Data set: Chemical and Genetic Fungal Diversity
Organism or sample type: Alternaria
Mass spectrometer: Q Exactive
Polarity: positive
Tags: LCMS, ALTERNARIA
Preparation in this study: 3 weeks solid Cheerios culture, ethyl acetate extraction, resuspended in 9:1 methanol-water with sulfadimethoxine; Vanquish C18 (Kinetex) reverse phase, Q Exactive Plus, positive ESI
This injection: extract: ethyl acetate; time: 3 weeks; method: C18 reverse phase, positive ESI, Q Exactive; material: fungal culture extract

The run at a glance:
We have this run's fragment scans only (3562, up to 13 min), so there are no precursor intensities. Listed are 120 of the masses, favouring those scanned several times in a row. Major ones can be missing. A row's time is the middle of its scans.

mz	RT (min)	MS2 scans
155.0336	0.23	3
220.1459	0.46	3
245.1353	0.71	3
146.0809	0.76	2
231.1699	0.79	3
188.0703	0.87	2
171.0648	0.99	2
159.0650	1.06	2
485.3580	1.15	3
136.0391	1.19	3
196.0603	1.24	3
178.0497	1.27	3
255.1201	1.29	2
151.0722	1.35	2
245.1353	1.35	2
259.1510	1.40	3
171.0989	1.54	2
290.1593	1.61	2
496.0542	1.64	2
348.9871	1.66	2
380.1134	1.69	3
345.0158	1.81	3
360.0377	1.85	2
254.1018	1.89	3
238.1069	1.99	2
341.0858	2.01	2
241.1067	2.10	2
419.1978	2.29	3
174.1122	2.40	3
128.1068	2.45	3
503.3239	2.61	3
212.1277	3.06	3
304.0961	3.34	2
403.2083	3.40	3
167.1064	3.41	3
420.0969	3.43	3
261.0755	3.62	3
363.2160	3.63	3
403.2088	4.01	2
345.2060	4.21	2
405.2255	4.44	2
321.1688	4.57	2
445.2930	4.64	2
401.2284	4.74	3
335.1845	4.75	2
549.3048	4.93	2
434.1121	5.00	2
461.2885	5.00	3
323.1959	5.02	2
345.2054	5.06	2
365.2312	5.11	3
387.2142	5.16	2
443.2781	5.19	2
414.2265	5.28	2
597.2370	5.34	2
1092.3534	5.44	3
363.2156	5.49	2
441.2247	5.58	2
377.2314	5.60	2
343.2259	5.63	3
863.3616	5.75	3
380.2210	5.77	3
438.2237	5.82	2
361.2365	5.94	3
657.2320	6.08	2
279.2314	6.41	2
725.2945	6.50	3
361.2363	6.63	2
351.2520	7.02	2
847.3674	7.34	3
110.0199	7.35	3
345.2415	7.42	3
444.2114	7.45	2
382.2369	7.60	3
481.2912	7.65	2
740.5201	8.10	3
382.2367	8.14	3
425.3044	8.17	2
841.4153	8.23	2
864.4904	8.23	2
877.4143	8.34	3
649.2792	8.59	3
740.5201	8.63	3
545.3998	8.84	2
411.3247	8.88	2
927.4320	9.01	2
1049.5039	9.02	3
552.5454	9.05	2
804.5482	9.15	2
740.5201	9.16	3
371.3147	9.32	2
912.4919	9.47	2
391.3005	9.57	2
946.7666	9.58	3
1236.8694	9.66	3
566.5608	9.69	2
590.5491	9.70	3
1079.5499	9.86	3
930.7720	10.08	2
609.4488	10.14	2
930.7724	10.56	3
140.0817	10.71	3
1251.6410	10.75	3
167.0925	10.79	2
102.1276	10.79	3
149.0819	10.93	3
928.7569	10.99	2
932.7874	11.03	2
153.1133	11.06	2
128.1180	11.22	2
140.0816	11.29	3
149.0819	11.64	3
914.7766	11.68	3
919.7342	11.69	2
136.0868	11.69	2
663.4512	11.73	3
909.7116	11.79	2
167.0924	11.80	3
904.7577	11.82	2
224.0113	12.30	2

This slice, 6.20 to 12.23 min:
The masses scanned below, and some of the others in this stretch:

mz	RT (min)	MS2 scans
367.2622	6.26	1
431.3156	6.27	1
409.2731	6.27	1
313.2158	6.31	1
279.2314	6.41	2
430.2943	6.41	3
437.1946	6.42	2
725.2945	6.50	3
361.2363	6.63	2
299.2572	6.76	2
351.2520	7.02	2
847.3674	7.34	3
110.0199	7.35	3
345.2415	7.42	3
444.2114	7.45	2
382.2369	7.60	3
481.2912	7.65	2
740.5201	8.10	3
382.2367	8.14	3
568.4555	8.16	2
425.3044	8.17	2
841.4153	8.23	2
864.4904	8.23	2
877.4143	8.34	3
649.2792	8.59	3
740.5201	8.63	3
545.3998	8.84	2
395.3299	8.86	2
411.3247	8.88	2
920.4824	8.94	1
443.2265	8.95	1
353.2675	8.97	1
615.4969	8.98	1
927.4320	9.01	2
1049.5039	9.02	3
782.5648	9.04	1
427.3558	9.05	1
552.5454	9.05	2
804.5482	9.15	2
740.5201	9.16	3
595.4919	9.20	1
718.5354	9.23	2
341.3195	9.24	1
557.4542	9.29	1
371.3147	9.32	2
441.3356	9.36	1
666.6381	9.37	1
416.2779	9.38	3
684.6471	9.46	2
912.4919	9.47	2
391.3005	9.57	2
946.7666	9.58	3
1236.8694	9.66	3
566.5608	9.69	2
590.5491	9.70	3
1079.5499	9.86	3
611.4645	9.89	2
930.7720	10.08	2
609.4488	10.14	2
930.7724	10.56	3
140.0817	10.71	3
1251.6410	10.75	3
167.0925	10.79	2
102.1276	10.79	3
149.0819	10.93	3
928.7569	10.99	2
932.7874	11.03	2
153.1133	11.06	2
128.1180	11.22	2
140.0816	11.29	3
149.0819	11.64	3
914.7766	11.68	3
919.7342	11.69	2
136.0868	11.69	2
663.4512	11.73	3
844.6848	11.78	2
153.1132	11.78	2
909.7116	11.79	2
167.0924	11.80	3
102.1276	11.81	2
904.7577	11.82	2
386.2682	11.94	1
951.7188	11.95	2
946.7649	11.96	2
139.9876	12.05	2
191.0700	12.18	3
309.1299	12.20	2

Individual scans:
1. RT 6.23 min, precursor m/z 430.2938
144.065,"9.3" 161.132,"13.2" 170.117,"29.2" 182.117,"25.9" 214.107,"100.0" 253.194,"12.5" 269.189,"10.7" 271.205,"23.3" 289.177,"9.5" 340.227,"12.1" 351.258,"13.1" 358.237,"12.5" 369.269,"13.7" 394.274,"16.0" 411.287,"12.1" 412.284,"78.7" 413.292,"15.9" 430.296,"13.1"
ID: [M+H]+ of C26H39NO4; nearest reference CCC(C)c1c(O)c(C(=O)C2C3C(C)CC(C)CC3C=CC2C2(C)OC2C)c(O)n1C, or a close isomer.
Assigned peaks:
- 430.296 C26H40NO4+ precursor
- 412.284 C26H38NO3+ (loss of H2O)
- 394.274 C26H36NO2+ (loss of 2 H2O)
- 358.237 C22H32NO3+ (loss of C4H8O)
- 340.227 C22H30NO2+ (loss of C4H10O2)
- 214.107 C10H16NO4+
- 182.117 C10H16NO2+
- 170.117 C9H16NO2+
- 161.132 C12H17+

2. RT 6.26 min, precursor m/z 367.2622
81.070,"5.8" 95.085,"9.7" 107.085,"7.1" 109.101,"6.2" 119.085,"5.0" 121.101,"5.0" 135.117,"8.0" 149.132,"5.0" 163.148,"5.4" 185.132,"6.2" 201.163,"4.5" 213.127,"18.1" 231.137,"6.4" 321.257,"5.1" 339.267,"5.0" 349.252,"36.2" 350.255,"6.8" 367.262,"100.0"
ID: Composition C25H35O2+; not identified further. Class: Prenol lipids.
Assigned peaks:
- 367.262 C25H35O2+ precursor
- 349.252 C25H33O+ (loss of H2O)
- 339.267 C24H35O+ (loss of CO)
- 321.257 C24H33+ (loss of CH2O2)
- 231.137 C15H19O2+
- 213.127 C15H17O+
- 201.163 C15H21+
- 185.132 C14H17+
- 163.148 C12H19+
- 149.132 C11H17+
- 135.117 C10H15+
- 121.101 C9H13+
- 119.085 C9H11+
- 109.101 C8H13+
- 107.085 C8H11+
- 95.085 C7H11+
- 81.070 C6H9+

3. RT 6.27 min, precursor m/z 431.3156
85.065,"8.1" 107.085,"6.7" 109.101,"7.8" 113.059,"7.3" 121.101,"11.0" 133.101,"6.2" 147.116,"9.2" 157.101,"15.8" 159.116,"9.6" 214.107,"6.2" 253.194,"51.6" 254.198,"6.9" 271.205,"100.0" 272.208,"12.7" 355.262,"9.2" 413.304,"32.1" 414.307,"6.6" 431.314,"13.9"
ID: C27H43O4+; most likely C27H42O4 as [M+H]+. No structure assigned. Class: Steroids and steroid derivatives.
Assigned peaks:
- 431.314 C27H43O4+ precursor
- 413.304 C27H41O3+ (loss of H2O)
- 355.262 C24H35O2+ (loss of C3H8O2)
- 271.205 C19H27O+
- 253.194 C19H25+
- 159.116 C12H15+
- 157.101 C12H13+
- 147.116 C11H15+
- 133.101 C10H13+
- 121.101 C9H13+
- 113.059 C6H9O2+
- 109.101 C8H13+
- 107.085 C8H11+
- 85.065 C5H9O+

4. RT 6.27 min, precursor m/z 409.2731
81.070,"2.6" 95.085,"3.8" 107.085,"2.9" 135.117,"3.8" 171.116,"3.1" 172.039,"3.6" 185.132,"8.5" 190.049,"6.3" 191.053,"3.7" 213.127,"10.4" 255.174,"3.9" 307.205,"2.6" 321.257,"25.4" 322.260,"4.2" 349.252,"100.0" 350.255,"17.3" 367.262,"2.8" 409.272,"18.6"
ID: Composition C27H37O3+; not identified further.
Assigned peaks:
- 409.272 C27H37O3+ precursor
- 349.252 C25H33O+ (loss of C2H4O2)
- 321.257 C24H33+ (loss of C3H4O3)
- 213.127 C15H17O+
- 185.132 C14H17+

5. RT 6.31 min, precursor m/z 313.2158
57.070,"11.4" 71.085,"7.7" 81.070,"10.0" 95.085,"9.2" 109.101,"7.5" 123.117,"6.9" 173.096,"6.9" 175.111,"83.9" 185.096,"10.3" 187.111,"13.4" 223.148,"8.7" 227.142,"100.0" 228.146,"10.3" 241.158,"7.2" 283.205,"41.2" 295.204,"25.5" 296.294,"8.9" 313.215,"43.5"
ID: Composition C21H29O2+; not identified further.
Assigned peaks:
- 313.215 C21H29O2+ precursor
- 283.205 C20H27O+ (loss of CH2O)
- 241.158 C17H21O+ (loss of C4H8O)
- 227.142 C16H19O+ (loss of C5H10O)
- 223.148 C17H19+ (loss of C4H10O2)
- 187.111 C13H15O+
- 185.096 C13H13O+
- 175.111 C12H15O+
- 173.096 C12H13O+
- 123.117 C9H15+
- 109.101 C8H13+
- 95.085 C7H11+
- 81.070 C6H9+
- 71.085 C5H11+
- 57.070 C4H9+

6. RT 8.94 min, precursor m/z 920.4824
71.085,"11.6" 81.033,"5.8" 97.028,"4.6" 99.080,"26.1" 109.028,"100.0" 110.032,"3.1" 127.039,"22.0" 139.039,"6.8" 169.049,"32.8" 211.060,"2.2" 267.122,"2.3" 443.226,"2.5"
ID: C44H74NO19+; most likely C44H70O19 as [M+NH4]+. No structure assigned. Class: Saccharolipids.
Assigned peaks:
- 169.049 C8H9O4+
- 139.039 C7H7O3+
- 127.039 C6H7O3+
- 109.028 C6H5O2+
- 99.080 C6H11O+
- 97.028 C5H5O2+
- 81.033 C5H5O+
- 71.085 C5H11+

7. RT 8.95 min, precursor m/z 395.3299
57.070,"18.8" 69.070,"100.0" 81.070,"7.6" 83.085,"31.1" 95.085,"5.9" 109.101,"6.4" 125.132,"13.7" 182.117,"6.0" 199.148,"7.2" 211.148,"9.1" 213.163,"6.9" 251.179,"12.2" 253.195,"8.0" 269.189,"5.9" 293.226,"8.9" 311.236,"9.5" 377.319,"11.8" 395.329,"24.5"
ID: C28H43O+; most likely C28H42O as [M+H]+. No structure assigned. Class: Steroids and steroid derivatives.
Assigned peaks:
- 395.329 C28H43O+ precursor
- 377.319 C28H41+ (loss of H2O)
- 311.236 C22H31O+ (loss of C6H12)
- 293.226 C22H29+
- 269.189 C19H25O+
- 253.195 C19H25+
- 251.179 C19H23+
- 213.163 C16H21+
- 211.148 C16H19+
- 199.148 C15H19+
- 125.132 C9H17+
- 109.101 C8H13+
- 95.085 C7H11+
- 83.085 C6H11+
- 81.070 C6H9+
- 69.070 C5H9+
- 57.070 C4H9+
Structure candidates, most likely first:
- 34% CC(C)C(C)C=CC(C)C1CC=C2C3=C(CCC21C)C1(C)CCC(O)CC1=CC3 as [M+H]+
- 14% Cerevisterol, CC(C)C(C)C=CC(C)C1CCC2C3=CC(O)C4(O)CC(O)CCC4(C)C3CCC21C as [M+H-2H2O]+
- 52% none of these

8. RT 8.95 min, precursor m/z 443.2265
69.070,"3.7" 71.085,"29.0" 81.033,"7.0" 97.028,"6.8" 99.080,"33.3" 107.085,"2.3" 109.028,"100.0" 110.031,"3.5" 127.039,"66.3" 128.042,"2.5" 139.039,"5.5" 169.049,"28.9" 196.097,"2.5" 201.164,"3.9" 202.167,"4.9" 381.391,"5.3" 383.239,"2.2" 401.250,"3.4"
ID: Composition C22H35O9+; not identified further.
Assigned peaks:
- 169.049 C8H9O4+
- 139.039 C7H7O3+
- 127.039 C6H7O3+
- 109.028 C6H5O2+
- 99.080 C6H11O+
- 97.028 C5H5O2+
- 81.033 C5H5O+
- 71.085 C5H11+

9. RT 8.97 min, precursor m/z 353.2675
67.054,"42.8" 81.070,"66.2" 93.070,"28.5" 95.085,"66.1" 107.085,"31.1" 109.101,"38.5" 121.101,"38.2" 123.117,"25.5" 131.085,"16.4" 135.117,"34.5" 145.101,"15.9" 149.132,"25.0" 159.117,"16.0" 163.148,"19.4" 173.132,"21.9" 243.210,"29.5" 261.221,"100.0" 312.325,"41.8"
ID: Composition C21H37O4+; not identified further. Class: Fatty Acyls.
Assigned peaks:
- 261.221 C18H29O+ (loss of C3H8O3)
- 243.210 C18H27+
- 173.132 C13H17+
- 163.148 C12H19+
- 159.117 C12H15+
- 149.132 C11H17+
- 145.101 C11H13+
- 135.117 C10H15+
- 131.085 C10H11+
- 123.117 C9H15+
- 121.101 C9H13+
- 109.101 C8H13+
- 107.085 C8H11+
- 95.085 C7H11+
- 93.070 C7H9+
- 81.070 C6H9+
- 67.054 C5H7+

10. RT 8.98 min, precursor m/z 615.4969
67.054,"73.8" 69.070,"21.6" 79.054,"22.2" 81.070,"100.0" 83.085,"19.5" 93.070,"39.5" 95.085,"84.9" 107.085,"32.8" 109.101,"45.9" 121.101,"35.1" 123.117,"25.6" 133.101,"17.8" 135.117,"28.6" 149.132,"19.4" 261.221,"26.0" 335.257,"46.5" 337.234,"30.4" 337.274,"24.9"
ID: Composition C39H67O5+; not identified further.
Assigned peaks:
- 337.274 C21H37O3+
- 335.257 C21H35O3+
- 261.221 C18H29O+
- 149.132 C11H17+
- 135.117 C10H15+
- 133.101 C10H13+
- 123.117 C9H15+
- 121.101 C9H13+
- 109.101 C8H13+
- 107.085 C8H11+
- 95.085 C7H11+
- 93.070 C7H9+
- 83.085 C6H11+
- 81.070 C6H9+
- 79.054 C6H7+
- 69.070 C5H9+
- 67.054 C5H7+

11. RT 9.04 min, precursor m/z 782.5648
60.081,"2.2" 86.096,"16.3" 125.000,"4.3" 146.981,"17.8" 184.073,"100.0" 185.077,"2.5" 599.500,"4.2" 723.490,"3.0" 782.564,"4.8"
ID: Composition C42H82NNaO8P+; not identified further. Class: Glycerophospholipids.
Assigned peaks:
- 782.564 C42H82NNaO8P+ precursor
- 599.500 C37H68NaO4+
- 146.981 C2H5NaO4P+
- 86.096 C5H12N+

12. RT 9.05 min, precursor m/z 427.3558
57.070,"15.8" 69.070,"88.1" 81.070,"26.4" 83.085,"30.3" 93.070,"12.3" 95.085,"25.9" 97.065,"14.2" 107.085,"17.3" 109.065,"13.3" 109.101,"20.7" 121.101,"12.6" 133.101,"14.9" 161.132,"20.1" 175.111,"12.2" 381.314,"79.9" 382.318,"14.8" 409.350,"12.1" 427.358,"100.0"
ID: C29H47O2+; most likely C29H46O2 as [M+H]+. No structure assigned. Class: Steroids and steroid derivatives.
Assigned peaks:
- 427.358 C29H47O2+ precursor
- 381.314 C27H41O+ (loss of C2H6O)
- 175.111 C12H15O+
- 161.132 C12H17+
- 133.101 C10H13+
- 121.101 C9H13+
- 109.101 C8H13+
- 109.065 C7H9O+
- 107.085 C8H11+
- 97.065 C6H9O+
- 95.085 C7H11+
- 93.070 C7H9+
- 83.085 C6H11+
- 81.070 C6H9+
- 69.070 C5H9+
- 57.070 C4H9+
Structure candidates for C29H46O2 [M+H]+, most likely first:
- 5% CCOC1CC2C(CCC3(C)C(C(C)C=CCC(C)C)CCC23)C2(C)CCC(=O)C=C12 (in silico)
- 4% CCOC1CC2(C)C(=CC1=O)C=CC1C2CCC2(C)C(C(C)CCCC(C)C)CCC12
- 4% 6-Hydroxystigmasta-4,22-dien-3-one, CCC(C=CC(C)C1CCC2C3CC(O)C4=CC(=O)CCC4(C)C3CCC12C)C(C)C
- 87% none of these

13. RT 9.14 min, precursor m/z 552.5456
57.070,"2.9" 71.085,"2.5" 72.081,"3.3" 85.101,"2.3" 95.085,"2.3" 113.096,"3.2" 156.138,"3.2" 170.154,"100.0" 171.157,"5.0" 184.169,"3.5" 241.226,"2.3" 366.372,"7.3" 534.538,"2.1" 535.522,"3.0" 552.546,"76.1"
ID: C34H70N3O2+; most likely C34H69N3O2 as [M+H]+. No structure assigned. Class: Fatty Acyls.
Assigned peaks:
- 552.546 C34H70N3O2+ precursor
- 366.372 C24H48NO+
- 170.154 C10H20NO+
Structure candidates for C34H69N3O2 [M+H]+, most likely first:
- 12% CCCCCCCCCCCCCCCCCCCC(=O)NCCCCNCCCNC(=O)CCCCCC (in silico)
- 88% none of these

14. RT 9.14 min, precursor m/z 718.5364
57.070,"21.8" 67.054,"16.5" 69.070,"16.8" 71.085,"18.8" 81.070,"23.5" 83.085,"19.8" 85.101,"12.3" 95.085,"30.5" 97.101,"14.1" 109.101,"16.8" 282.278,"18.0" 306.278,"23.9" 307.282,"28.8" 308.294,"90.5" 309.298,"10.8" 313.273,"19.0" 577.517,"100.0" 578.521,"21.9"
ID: Level 3: PE 34:1 | C39H76NO8P | [M+H]+.
Assigned peaks:
- 577.517 C37H69O4+
- 313.273 C19H37O3+
- 308.294 C20H38NO+
- 306.278 C20H36NO+
- 282.278 C18H36NO+
- 109.101 C8H13+
- 97.101 C7H13+
- 95.085 C7H11+
- 85.101 C6H13+
- 83.085 C6H11+
- 81.070 C6H9+
- 71.085 C5H11+
- 69.070 C5H9+
- 67.054 C5H7+
- 57.070 C4H9+

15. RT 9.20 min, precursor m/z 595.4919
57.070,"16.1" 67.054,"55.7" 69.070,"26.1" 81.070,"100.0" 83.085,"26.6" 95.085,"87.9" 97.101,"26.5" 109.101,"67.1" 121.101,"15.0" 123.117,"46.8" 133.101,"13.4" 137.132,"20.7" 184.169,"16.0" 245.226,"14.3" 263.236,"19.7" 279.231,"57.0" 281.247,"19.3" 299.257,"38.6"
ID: Best ion formula, uncertain: C36H67O6+.
Assigned peaks:
- 299.257 C18H35O3+
- 281.247 C18H33O2+
- 279.231 C18H31O2+
- 263.236 C18H31O+
- 245.226 C18H29+
- 137.132 C10H17+
- 133.101 C10H13+
- 123.117 C9H15+
- 121.101 C9H13+
- 109.101 C8H13+
- 97.101 C7H13+
- 95.085 C7H11+
- 83.085 C6H11+
- 81.070 C6H9+
- 69.070 C5H9+
- 67.054 C5H7+
- 57.070 C4H9+

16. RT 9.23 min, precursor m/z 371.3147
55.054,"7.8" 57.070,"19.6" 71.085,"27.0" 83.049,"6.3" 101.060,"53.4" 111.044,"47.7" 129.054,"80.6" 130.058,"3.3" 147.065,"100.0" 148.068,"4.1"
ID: [M+H]+ of Di(2-ethylhexyl) adipate (C22H42O4); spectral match. CCCCC(CC)COC(=O)CCCCC(=O)OCC(CC)CCCC Stereochemistry is not determined.
Assigned peaks:
- 147.065 C6H11O4+
- 129.054 C6H9O3+
- 111.044 C6H7O2+
- 101.060 C5H9O2+
- 83.049 C5H7O+
- 71.085 C5H11+
- 57.070 C4H9+ (piece *CCCC)
- 55.054 C4H7+

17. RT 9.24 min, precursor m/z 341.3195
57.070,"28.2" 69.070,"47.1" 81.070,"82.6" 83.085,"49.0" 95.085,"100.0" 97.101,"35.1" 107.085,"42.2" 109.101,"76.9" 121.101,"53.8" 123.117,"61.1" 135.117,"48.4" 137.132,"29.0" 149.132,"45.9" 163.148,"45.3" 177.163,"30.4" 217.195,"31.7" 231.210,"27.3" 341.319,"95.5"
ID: Composition C25H41+; not identified further.
Assigned peaks:
- 341.319 C25H41+ precursor
- 231.210 C17H27+
- 217.195 C16H25+
- 177.163 C13H21+
- 163.148 C12H19+
- 149.132 C11H17+
- 137.132 C10H17+
- 135.117 C10H15+
- 123.117 C9H15+
- 121.101 C9H13+
- 109.101 C8H13+
- 107.085 C8H11+
- 97.101 C7H13+
- 95.085 C7H11+
- 83.085 C6H11+
- 81.070 C6H9+
- 69.070 C5H9+
- 57.070 C4H9+

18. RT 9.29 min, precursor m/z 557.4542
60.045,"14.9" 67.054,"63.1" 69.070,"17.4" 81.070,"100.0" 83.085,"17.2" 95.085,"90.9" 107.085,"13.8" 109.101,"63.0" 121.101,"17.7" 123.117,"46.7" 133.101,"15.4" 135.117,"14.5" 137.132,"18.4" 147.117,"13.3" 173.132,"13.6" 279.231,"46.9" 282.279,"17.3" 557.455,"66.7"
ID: Composition C36H61O4+; not identified further. Class: Fatty Acyls.
Assigned peaks:
- 557.455 C36H61O4+ precursor
- 279.231 C18H31O2+
- 173.132 C13H17+
- 147.117 C11H15+
- 137.132 C10H17+
- 135.117 C10H15+
- 133.101 C10H13+
- 123.117 C9H15+
- 121.101 C9H13+
- 109.101 C8H13+
- 107.085 C8H11+
- 95.085 C7H11+
- 83.085 C6H11+
- 81.070 C6H9+
- 69.070 C5H9+
- 67.054 C5H7+

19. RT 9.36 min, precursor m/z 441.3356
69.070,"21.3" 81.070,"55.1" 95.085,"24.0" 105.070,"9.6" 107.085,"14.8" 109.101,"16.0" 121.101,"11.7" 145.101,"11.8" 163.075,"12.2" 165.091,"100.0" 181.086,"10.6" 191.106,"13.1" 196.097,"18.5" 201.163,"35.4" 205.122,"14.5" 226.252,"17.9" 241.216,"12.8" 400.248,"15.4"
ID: Composition C29H45O3+; not identified further. Class: Prenol lipids.
Assigned peaks:
- 241.216 C15H29O2+
- 205.122 C13H17O2+
- 201.163 C15H21+
- 191.106 C12H15O2+
- 181.086 C10H13O3+
- 165.091 C10H13O2+
- 163.075 C10H11O2+
- 145.101 C11H13+
- 121.101 C9H13+
- 109.101 C8H13+
- 107.085 C8H11+
- 105.070 C8H9+
- 95.085 C7H11+
- 81.070 C6H9+
- 69.070 C5H9+

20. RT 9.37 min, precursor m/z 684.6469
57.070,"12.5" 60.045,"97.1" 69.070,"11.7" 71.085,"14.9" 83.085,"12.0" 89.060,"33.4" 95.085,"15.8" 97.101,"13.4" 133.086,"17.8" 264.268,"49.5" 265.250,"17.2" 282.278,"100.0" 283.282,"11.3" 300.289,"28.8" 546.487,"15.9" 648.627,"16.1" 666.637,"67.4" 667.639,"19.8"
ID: C42H86NO5+; most likely C42H85NO5 as [M+H]+. No structure assigned. Class: Sphingolipids.
Assigned peaks:
- 666.637 C42H84NO4+ (loss of H2O)
- 648.627 C42H82NO3+ (loss of 2 H2O)
- 300.289 C18H38NO2+
- 282.278 C18H36NO+
- 264.268 C18H34N+
- 97.101 C7H13+
- 95.085 C7H11+
- 83.085 C6H11+
- 71.085 C5H11+
- 69.070 C5H9+
- 60.045 C2H6NO+
- 57.070 C4H9+

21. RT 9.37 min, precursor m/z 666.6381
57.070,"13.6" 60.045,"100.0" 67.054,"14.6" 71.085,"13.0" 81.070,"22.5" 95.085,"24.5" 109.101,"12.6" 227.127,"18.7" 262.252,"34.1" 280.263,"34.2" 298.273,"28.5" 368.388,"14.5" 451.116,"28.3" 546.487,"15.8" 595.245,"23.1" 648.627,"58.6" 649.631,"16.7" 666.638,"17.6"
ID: Appears at about the same time as scan 20, and together they fit one molecule, C42H85NO5, as [M+H]+ there and [M+H-H2O]+ here. The ion is then C42H84NO4+.
Assigned peaks:
- 666.638 C42H84NO4+ precursor
- 648.627 C42H82NO3+ (loss of H2O)
- 368.388 C24H50NO+
- 298.273 C18H36NO2+
- 280.263 C18H34NO+
- 262.252 C18H32N+
- 227.127 C12H19O4+
- 109.101 C8H13+
- 95.085 C7H11+
- 81.070 C6H9+
- 71.085 C5H11+
- 67.054 C5H7+
- 60.045 C2H6NO+
- 57.070 C4H9+

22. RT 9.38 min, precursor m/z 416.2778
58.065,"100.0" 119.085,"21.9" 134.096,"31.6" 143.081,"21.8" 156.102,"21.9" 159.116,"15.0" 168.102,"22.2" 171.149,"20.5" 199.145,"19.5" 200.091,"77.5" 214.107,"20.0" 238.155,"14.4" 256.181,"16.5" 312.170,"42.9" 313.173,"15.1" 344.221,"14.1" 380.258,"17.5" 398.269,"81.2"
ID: C25H38NO4+; most likely C25H37NO4 as [M+H]+. No structure assigned.
Assigned peaks:
- 398.269 C25H36NO3+ (loss of H2O)
- 380.258 C25H34NO2+ (loss of 2 H2O)
- 344.221 C21H30NO3+ (loss of C4H8O)
- 256.181 C18H24O+•
- 214.107 C10H16NO4+
- 200.091 C9H14NO4+
- 168.102 C9H14NO2+
- 159.116 C12H15+
- 156.102 C8H14NO2+
- 134.096 C9H12N+
- 119.085 C9H11+
- 58.065 C3H8N+
Structure candidates for C25H37NO4 [M+H]+, most likely first:
- 27% CC1CC(C)C2C(C=CC(C3(C)OC3C)C2C(=O)C2=C(O)C(C(C)C)N(C)C2=O)C1
- 73% none of these

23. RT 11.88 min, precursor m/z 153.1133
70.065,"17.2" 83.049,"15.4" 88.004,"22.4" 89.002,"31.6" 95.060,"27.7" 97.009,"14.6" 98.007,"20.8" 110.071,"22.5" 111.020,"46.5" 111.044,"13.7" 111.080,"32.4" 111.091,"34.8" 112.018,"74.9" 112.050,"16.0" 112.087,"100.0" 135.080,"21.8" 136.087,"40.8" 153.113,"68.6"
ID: Composition C7H13N4+; not identified further.

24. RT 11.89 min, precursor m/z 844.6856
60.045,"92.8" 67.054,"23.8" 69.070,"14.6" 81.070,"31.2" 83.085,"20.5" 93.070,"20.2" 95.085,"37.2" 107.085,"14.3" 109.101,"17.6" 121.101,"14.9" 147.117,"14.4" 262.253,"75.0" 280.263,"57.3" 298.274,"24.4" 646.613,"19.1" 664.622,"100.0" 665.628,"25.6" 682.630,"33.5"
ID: Tentatively the lipid HexCer 42:1;O4 (C48H93NO10, [M+H]+).
Assigned peaks:
- 664.622 C42H82NO4+
- 646.613 C42H80NO3+
- 298.274 C18H36NO2+
- 280.263 C18H34NO+
- 262.253 C18H32N+
- 147.117 C11H15+
- 121.101 C9H13+
- 109.101 C8H13+
- 107.085 C8H11+
- 95.085 C7H11+
- 93.070 C7H9+
- 83.085 C6H11+
- 81.070 C6H9+
- 69.070 C5H9+
- 67.054 C5H7+
- 60.045 C2H6NO+

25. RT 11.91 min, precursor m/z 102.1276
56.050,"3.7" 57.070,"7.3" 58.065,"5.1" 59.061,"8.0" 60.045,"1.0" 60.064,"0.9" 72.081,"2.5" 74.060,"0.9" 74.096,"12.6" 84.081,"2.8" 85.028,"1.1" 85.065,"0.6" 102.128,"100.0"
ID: [M+H]+ of C6H15N; best candidate, uncertain: Triethylamine, CCN(CC)CC. Class: Organonitrogen compounds.
Assigned peaks:
- 102.128 C6H16N+ precursor
- 74.096 C4H12N+ (loss of C2H4)
- 72.081 C4H10N+ (loss of C2H6)
- 58.065 C3H8N+ (loss of C3H8)
- 57.070 C4H9+ (loss of C2H7N)
Structure candidates for C6H15N [M+H]+, most likely first:
- 61% Triethylamine, CCN(CC)CC
- 4% N,N-dimethylbutylamine, CCCCN(C)C
- 3% hexylamine, CCCCCCN
- 32% none of these

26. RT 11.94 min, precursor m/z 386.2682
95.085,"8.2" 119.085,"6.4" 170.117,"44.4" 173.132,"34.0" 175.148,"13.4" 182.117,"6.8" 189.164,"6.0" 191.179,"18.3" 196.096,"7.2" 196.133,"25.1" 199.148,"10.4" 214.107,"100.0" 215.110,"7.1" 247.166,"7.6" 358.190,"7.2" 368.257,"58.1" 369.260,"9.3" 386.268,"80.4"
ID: C24H36NO3+; most likely C24H35NO3 as [M+H]+. No structure assigned.
Assigned peaks:
- 386.268 C24H36NO3+ precursor
- 368.257 C24H34NO2+ (loss of H2O)
- 199.148 C15H19+
- 196.133 C11H18NO2+
- 196.096 C10H14NO3+
- 191.179 C14H23+
- 189.164 C14H21+
- 182.117 C10H16NO2+
- 175.148 C13H19+
- 173.132 C13H17+
- 170.117 C9H16NO2+
- 119.085 C9H11+
- 95.085 C7H11+

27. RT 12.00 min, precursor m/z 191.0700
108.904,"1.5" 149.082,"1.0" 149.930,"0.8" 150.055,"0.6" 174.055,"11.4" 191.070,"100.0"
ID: Composition C11H11O3+; not identified further. Possibly formed in the source.

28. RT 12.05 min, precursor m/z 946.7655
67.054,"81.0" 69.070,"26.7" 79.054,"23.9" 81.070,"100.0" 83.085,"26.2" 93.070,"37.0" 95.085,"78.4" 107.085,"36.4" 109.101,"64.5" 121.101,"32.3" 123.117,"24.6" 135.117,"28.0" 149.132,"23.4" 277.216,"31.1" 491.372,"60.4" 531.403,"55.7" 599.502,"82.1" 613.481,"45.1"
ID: Best ion formula, uncertain: C57H104NO9+.
Assigned peaks:
- 613.481 C39H65O5+
- 599.502 C39H67O4+
- 531.403 C33H55O5+
- 491.372 C30H51O5+
- 277.216 C18H29O2+
- 149.132 C11H17+
- 135.117 C10H15+
- 123.117 C9H15+
- 121.101 C9H13+
- 109.101 C8H13+
- 107.085 C8H11+
- 95.085 C7H11+
- 93.070 C7H9+
- 83.085 C6H11+
- 81.070 C6H9+
- 79.054 C6H7+
- 69.070 C5H9+
- 67.054 C5H7+

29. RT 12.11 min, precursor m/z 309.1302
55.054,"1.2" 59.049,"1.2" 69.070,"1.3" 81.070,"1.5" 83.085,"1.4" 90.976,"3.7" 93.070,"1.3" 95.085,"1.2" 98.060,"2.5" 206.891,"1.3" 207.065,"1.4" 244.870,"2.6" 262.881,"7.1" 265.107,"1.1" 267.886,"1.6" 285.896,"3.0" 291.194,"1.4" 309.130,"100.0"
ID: Best ion formula, uncertain: C14H22NaO6+. A better scan would help confirm this.

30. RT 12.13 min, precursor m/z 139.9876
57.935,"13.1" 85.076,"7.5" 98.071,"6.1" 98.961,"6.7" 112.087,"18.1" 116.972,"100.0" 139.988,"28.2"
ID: Likely inorganic or metal-containing ion. A better scan would help confirm this.

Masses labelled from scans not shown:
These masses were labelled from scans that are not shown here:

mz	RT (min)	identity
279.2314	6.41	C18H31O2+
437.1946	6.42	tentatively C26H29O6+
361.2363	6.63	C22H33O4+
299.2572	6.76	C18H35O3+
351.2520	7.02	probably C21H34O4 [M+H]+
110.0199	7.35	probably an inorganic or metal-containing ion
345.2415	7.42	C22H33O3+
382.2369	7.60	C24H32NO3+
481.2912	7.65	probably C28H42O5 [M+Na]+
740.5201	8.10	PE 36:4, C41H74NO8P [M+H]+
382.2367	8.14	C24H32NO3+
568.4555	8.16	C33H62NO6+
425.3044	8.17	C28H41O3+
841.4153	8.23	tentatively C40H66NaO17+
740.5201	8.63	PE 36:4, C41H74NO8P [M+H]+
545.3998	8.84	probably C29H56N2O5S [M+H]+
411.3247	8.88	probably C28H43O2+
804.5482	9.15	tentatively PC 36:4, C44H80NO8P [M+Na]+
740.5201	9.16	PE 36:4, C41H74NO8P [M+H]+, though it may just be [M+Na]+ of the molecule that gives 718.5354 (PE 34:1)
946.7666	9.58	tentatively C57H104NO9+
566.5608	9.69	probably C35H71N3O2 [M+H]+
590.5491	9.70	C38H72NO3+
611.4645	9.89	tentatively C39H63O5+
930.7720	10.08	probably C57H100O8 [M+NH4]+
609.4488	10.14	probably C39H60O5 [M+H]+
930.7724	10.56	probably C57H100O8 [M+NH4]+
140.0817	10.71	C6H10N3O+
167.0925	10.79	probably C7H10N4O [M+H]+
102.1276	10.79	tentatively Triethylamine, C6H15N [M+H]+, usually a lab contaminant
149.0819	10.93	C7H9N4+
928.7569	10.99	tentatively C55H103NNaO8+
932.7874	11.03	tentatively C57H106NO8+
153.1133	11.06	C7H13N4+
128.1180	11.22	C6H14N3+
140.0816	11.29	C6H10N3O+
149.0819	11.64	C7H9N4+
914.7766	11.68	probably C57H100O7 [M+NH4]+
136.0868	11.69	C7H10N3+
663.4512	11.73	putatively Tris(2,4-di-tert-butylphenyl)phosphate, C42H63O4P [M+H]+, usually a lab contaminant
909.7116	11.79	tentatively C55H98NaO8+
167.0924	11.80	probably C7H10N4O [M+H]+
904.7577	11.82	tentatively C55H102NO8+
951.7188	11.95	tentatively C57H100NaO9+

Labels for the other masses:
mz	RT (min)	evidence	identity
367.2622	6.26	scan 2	C25H35O2+
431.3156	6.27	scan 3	probably C27H42O4 [M+H]+
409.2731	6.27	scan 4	C27H37O3+
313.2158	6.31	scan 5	C21H29O2+
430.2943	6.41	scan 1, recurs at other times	tentatively CCC(C)c1c(O)c(C(=O)C2C3C(C)CC(C)CC3C=CC2C2(C)OC2C)c(O)n1C or an isomer, C26H39NO4 [M+H]+ (perhaps background, or a peak's tail)
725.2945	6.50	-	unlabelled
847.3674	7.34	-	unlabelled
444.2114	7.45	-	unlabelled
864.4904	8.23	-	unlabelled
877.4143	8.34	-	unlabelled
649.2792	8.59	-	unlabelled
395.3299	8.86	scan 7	probably C28H42O [M+H]+
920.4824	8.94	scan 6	probably C44H70O19 [M+NH4]+
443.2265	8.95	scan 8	C22H35O9+
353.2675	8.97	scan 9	C21H37O4+
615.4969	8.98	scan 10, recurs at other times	C39H67O5+ (perhaps background, or a peak's tail)
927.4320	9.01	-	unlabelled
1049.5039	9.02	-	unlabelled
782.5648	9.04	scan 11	C42H82NNaO8P+
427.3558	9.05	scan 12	probably C29H46O2 [M+H]+
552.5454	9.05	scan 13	probably C34H69N3O2 [M+H]+
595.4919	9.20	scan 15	tentatively C36H67O6+
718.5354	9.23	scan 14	PE 34:1, C39H76NO8P [M+H]+
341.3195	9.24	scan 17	C25H41+
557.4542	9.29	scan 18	C36H61O4+
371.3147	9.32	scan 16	putatively Di(2-ethylhexyl) adipate, C22H42O4 [M+H]+, usually a lab contaminant
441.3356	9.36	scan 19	C29H45O3+
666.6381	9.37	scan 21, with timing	probably [M+H-H2O]+ of the molecule that gives 684.6471 (C42H85NO5)
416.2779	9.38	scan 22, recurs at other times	probably C25H37NO4 [M+H]+ (perhaps background, or a peak's tail)
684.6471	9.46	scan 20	probably C42H85NO5 [M+H]+
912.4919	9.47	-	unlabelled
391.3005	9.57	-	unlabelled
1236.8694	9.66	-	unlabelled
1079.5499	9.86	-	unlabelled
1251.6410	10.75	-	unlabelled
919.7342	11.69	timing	probably [M+Na]+ of the molecule that gives 914.7766 (C57H100O7)
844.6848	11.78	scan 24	tentatively HexCer 42:1;O4, C48H93NO10 [M+H]+
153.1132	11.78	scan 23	probably C7H13N4+
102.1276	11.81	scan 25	tentatively Triethylamine, C6H15N [M+H]+, usually a lab contaminant
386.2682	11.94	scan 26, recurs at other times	probably C24H35NO3 [M+H]+ (perhaps background, or a peak's tail)
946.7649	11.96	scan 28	tentatively C57H104NO9+
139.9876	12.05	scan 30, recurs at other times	probably an inorganic or metal-containing ion (perhaps background, or a peak's tail)
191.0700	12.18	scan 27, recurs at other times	probably C11H11O3+ (perhaps background, or a peak's tail)
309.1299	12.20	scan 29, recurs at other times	tentatively C14H22NaO6+ (perhaps background, or a peak's tail)

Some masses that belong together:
- At 9.46 min, 2 masses probably come from one molecule, C42H85NO5: 684.6471 [M+H]+ and 666.6381 [M+H-H2O]+.
- At 11.68 min, 2 masses probably come from one molecule, C57H100O7: 914.7766 [M+NH4]+ and 919.7342 [M+Na]+.